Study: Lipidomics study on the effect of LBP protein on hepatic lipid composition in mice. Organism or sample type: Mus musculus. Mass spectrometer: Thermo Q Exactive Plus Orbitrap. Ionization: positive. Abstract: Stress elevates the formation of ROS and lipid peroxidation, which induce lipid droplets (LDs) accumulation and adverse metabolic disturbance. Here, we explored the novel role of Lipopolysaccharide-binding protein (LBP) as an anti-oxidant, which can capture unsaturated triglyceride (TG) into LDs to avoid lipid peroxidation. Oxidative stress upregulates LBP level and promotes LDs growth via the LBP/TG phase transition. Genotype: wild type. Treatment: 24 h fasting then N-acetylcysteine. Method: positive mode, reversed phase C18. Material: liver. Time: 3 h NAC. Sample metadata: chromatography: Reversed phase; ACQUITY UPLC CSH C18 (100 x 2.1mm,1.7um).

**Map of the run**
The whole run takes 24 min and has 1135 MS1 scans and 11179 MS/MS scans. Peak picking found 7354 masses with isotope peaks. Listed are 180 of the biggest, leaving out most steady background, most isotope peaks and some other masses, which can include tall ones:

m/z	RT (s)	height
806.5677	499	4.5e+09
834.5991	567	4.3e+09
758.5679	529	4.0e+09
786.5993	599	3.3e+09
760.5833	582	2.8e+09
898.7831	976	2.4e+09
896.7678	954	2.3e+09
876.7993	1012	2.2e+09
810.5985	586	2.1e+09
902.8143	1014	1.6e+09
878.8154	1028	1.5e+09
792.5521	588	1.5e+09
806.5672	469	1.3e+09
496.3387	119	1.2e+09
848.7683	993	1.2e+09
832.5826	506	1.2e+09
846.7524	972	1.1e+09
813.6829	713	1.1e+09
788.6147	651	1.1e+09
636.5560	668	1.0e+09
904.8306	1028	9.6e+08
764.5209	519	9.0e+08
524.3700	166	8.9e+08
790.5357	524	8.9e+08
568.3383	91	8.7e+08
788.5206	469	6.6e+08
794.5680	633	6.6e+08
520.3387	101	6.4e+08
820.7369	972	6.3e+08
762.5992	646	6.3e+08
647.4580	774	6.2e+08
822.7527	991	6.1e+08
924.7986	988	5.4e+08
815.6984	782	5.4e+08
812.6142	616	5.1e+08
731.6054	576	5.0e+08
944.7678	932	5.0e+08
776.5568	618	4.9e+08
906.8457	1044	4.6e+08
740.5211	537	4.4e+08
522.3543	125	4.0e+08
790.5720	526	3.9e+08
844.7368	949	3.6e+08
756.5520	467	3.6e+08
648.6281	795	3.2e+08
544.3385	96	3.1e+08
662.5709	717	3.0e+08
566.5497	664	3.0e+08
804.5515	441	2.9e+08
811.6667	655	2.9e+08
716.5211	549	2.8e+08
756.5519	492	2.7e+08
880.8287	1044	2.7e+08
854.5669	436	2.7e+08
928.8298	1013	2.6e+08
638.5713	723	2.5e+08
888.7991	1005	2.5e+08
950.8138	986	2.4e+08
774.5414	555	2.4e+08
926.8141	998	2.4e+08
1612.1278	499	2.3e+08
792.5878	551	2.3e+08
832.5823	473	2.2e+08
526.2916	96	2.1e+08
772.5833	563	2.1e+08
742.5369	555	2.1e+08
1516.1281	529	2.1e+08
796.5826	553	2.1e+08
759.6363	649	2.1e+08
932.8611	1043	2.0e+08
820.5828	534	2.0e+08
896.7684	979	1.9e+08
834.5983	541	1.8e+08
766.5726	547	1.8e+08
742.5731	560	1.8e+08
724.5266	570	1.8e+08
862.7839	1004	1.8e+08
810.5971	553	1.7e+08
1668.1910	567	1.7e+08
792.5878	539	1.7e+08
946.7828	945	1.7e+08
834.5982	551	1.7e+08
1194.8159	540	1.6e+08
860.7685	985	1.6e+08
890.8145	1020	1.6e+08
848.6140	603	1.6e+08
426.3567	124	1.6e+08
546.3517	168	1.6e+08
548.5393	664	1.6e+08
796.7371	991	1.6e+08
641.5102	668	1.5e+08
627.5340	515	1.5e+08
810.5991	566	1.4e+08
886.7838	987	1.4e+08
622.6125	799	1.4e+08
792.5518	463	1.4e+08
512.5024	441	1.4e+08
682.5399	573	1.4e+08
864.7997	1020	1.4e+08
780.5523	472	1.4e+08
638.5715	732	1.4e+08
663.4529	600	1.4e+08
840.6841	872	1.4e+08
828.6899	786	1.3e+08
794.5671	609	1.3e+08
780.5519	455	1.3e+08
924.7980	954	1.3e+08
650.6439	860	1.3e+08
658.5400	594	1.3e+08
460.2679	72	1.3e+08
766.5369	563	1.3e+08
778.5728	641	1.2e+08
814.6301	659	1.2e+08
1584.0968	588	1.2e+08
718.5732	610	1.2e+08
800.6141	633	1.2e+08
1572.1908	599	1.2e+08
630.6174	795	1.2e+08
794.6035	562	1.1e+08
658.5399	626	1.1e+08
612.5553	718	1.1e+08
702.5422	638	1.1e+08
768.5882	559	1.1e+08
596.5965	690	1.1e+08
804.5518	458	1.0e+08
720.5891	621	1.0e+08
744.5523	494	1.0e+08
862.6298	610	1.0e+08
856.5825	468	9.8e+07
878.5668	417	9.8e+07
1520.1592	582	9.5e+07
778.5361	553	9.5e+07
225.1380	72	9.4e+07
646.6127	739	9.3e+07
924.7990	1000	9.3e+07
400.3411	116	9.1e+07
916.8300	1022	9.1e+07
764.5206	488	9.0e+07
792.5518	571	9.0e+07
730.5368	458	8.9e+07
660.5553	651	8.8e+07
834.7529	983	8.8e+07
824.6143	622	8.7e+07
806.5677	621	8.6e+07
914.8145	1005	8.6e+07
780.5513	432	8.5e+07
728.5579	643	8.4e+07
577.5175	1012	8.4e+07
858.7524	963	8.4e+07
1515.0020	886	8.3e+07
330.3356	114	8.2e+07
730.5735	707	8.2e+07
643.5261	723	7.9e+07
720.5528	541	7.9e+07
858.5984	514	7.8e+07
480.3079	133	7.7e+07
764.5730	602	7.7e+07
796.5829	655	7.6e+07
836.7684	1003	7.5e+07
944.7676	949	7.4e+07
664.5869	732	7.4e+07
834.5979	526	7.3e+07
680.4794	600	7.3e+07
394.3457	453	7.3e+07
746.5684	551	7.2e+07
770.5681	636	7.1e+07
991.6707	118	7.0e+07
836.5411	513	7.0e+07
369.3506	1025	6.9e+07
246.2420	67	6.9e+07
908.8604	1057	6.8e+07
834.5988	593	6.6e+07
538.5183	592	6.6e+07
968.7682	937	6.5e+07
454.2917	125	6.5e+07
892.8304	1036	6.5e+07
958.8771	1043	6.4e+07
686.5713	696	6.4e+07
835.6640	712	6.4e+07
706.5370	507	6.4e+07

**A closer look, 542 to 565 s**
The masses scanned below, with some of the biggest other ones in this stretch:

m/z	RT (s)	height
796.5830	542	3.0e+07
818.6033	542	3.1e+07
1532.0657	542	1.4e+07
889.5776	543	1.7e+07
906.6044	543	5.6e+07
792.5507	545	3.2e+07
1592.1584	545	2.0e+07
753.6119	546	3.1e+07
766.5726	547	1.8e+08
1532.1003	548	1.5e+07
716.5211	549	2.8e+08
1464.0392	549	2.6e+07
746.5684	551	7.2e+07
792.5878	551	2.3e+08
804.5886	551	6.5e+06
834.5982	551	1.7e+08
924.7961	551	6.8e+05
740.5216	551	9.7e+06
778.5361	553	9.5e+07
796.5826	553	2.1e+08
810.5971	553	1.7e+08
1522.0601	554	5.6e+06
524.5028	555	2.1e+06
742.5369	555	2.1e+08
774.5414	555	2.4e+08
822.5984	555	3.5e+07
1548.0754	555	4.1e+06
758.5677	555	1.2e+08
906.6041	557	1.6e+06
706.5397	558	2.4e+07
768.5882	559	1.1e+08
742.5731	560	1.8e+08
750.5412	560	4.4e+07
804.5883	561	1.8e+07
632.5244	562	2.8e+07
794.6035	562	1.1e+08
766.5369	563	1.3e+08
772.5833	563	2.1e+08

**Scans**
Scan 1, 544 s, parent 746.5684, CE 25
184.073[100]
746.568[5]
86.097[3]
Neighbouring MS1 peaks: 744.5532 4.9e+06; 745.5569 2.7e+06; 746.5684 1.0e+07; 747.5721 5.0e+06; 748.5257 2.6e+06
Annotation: Likely formula C41H80NO8P ([M+H]+, ion C41H81NO8P+).
Peaks:
m/z 184.073 C5H15NO4P+
m/z 746.568 precursor

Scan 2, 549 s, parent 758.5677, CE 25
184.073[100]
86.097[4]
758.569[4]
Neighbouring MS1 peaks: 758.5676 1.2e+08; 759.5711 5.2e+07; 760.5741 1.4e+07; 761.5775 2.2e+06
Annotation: Lipid PC 34:2 (C42H80NO8P, [M+H]+); chains and positions are not fixed.
Peaks:
m/z 86.097 C5H12N+
m/z 184.073 C5H15NO4P+
m/z 758.569 precursor

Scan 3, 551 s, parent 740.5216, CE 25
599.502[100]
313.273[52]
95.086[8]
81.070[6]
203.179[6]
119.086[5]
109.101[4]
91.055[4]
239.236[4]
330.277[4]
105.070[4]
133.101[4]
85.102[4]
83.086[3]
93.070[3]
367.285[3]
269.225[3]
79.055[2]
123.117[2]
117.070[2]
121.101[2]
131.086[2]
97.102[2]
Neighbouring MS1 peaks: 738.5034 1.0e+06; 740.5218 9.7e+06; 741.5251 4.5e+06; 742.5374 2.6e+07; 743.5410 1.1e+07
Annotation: [M+H]+ of PE 36:4, C41H74NO8P (rule-based lipid annotation).
Peaks:
m/z 81.070 C6H9+
m/z 91.055 C7H7+
m/z 95.086 C7H11+
m/z 109.101 C8H13+
m/z 119.086 C9H11+
m/z 203.179 C15H23+
m/z 599.502 C39H67O4+ (C2H8NO4P lost)

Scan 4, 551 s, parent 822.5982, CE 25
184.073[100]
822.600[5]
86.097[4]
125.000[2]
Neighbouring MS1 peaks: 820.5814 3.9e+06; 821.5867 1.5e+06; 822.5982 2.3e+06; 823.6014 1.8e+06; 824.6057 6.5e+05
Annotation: Tentative composition C47H85NO8P+.
Peaks:
m/z 86.097 C5H12N+
m/z 184.073 C5H15NO4P+
m/z 822.600 precursor

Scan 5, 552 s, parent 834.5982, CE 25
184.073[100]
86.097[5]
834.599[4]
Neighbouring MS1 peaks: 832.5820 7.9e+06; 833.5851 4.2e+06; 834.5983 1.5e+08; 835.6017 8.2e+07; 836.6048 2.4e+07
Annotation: Likely formula C48H84NO8P ([M+H]+, ion C48H85NO8P+).
Peaks:
m/z 86.097 C5H12N+
m/z 184.073 C5H15NO4P+
m/z 834.599 precursor

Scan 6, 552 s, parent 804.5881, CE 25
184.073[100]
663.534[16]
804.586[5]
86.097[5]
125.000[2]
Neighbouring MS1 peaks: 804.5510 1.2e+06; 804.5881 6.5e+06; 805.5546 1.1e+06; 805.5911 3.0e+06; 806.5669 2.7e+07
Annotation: Ion formula C47H83NO7P+; adduct and structure open.
Peaks:
m/z 86.097 C5H12N+
m/z 184.073 C5H15NO4P+
m/z 804.586 precursor

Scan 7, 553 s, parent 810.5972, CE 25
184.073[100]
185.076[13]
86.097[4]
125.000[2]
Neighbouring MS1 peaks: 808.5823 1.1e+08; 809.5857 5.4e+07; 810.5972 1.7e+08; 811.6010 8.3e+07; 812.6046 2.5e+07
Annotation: Likely formula C46H84NO8P ([M+H]+, ion C46H85NO8P+).
Peaks:
m/z 86.097 C5H12N+
m/z 184.073 C5H15NO4P+

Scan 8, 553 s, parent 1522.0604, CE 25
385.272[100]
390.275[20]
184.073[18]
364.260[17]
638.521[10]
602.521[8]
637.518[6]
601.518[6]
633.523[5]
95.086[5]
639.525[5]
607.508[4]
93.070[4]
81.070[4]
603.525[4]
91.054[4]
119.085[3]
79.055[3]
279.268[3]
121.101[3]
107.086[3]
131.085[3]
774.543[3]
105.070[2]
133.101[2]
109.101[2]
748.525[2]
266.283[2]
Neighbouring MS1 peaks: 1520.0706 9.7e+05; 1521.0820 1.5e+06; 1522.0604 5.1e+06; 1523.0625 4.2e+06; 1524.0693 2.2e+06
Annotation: Probably PE O-38:6, C43H76NO7P, as [2M+Na]+. Another ion of the same compound would help confirm this.
Peaks:
m/z 81.070 C6H9+
m/z 93.070 C7H9+
m/z 95.086 C7H11+
m/z 390.275 C18H42NNaO4P+

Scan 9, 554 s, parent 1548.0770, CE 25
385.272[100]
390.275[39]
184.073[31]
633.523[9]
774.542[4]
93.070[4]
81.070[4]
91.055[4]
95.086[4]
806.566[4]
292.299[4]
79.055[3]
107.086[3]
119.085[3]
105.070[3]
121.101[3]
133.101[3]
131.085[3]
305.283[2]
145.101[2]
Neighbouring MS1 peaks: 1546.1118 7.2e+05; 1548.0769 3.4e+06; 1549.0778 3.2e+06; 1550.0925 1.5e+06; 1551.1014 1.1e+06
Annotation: Probably PE O-40:8, C45H76NO7P, as [2M+H]+. Another ion of the same compound would help confirm this.
Peaks:
m/z 81.070 C6H9+
m/z 93.070 C7H9+
m/z 184.073 C5H15NO4P+
m/z 385.272 C18H42O6P+

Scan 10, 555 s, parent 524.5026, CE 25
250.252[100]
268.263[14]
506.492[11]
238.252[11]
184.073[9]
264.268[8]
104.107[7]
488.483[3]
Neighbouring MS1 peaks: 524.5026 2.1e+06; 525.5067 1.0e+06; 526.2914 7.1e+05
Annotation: Likely formula C33H65NO3 ([M+H]+, ion C33H66NO3+).
Peaks:
m/z 104.107 C5H14NO+
m/z 238.252 C16H32N+
m/z 250.252 C17H32N+
m/z 506.492 C33H64NO2+ (H2O lost)

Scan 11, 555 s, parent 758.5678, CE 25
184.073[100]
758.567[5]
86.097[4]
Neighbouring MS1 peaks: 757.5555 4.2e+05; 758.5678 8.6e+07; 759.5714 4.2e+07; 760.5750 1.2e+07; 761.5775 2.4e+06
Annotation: Lipid PC 34:2 (C42H80NO8P, [M+H]+); chains and positions are not fixed.
Peaks:
m/z 184.073 C5H15NO4P+
m/z 758.567 precursor

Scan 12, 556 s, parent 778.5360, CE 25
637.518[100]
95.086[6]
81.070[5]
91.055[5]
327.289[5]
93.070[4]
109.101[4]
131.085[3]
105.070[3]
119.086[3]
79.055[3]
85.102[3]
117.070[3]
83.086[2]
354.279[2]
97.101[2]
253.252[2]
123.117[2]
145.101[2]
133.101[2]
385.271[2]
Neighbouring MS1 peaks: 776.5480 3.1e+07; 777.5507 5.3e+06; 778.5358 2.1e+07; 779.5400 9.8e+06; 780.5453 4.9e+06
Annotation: phosphatidylethanolamine; PE 39:6; C44H76NO8P; [M+H]+.
Peaks:
m/z 81.070 C6H9+
m/z 91.055 C7H7+
m/z 93.070 C7H9+
m/z 95.086 C7H11+
m/z 327.289 C20H39O3+

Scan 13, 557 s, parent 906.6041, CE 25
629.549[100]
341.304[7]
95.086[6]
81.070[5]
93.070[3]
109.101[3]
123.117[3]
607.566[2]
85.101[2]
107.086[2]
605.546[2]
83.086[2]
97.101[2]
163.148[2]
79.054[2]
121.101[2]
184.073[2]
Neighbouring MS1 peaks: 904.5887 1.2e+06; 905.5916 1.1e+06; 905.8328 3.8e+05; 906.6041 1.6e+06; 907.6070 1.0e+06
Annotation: phosphatidylinositol; PI 38:3; C47H85O13P; [M+NH4]+.
Peaks:
m/z 81.070 C6H9+
m/z 95.086 C7H11+
m/z 341.304 C21H41O3+
m/z 629.549 C41H73O4+

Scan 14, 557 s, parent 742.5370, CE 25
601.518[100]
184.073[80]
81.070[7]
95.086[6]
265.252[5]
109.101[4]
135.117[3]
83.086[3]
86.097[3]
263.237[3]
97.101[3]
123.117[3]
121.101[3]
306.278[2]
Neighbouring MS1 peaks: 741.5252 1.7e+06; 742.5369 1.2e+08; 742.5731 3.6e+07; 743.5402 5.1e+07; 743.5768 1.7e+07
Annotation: Ion formula C41H77NO8P+; adduct and structure open.
Peaks:
m/z 81.070 C6H9+
m/z 95.086 C7H11+
m/z 184.073 C5H15NO4P+
m/z 601.518 C39H69O4+ (C2H8NO4P lost)

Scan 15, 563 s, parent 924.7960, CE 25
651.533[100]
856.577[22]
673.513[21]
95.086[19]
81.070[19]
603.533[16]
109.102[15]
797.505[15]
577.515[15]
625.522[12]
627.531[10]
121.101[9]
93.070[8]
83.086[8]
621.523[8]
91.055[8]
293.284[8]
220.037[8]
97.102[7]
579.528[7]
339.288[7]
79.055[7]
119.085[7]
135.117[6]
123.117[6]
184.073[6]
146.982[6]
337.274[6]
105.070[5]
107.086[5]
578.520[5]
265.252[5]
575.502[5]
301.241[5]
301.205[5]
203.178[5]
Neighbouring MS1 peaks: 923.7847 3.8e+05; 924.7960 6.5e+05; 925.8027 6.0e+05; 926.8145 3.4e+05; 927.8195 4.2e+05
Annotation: Likely formula C59H102O6 ([M+NH4]+, ion C59H106NO6+). Class: Glycerolipids.
Peaks:
m/z 79.055 C6H7+
m/z 81.070 C6H9+
m/z 83.086 C6H11+
m/z 91.055 C7H7+
m/z 93.070 C7H9+
m/z 95.086 C7H11+
m/z 97.102 C7H13+
m/z 105.070 C8H9+
m/z 107.086 C8H11+
m/z 109.102 C8H13+
m/z 119.085 C9H11+
m/z 121.101 C9H13+
m/z 123.117 C9H15+
m/z 135.117 C10H15+
m/z 293.284 C20H37O+
m/z 337.274 C21H37O3+
m/z 339.288 C21H39O3+
m/z 575.502 C37H67O4+
m/z 603.533 C39H71O4+
m/z 621.523 C42H69O3+
m/z 625.522 C41H69O4+
m/z 651.533 C43H71O4+

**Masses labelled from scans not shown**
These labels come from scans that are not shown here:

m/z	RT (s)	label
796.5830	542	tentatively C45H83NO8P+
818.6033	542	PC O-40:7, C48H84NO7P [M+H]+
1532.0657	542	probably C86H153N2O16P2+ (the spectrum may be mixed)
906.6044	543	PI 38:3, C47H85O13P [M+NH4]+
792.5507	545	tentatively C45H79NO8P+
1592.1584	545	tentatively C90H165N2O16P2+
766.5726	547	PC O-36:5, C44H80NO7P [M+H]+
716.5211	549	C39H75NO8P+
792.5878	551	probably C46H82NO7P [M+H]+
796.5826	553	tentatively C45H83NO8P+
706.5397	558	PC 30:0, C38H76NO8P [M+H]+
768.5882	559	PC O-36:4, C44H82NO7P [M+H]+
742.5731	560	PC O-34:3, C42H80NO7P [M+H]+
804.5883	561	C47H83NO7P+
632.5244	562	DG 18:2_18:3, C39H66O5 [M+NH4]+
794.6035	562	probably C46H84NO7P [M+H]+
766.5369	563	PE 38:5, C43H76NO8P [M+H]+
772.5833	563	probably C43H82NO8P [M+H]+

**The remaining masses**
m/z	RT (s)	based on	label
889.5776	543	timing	probably [M+H]+ of the molecule that gives 906.6044 (PI 38:3)
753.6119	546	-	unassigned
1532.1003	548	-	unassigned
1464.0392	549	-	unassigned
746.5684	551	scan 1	probably C41H80NO8P [M+H]+
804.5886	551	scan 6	C47H83NO7P+
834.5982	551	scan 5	probably C48H84NO8P [M+H]+
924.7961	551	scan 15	probably C59H102O6 [M+NH4]+
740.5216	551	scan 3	PE 36:4, C41H74NO8P [M+H]+
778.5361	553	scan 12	PE 39:6, C44H76NO8P [M+H]+
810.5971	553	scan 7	probably C46H84NO8P [M+H]+
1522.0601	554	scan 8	likely PE O-38:6, C43H76NO7P [2M+Na]+
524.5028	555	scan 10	probably C33H65NO3 [M+H]+
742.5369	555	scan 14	C41H77NO8P+
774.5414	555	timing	probably [M+H]+ of the molecule that gives 1548.0754 (likely PE O-40:8)
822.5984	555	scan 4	tentatively C47H85NO8P+
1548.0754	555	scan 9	likely PE O-40:8, C45H76NO7P [2M+H]+
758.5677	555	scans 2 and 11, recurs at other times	PC 34:2, C42H80NO8P [M+H]+ (perhaps background, or a peak's tail)
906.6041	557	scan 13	PI 38:3, C47H85O13P [M+NH4]+
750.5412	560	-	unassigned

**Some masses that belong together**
- At 543 s, 2 masses probably come from one molecule, PI 38:3 (C47H85O13P): 906.6044 [M+NH4]+ and 889.5776 [M+H]+.
- At 555 s, 2 masses probably come from one molecule, likely PE O-40:8 (C45H76NO7P): 1548.0754 [2M+H]+ and 774.5414 [M+H]+.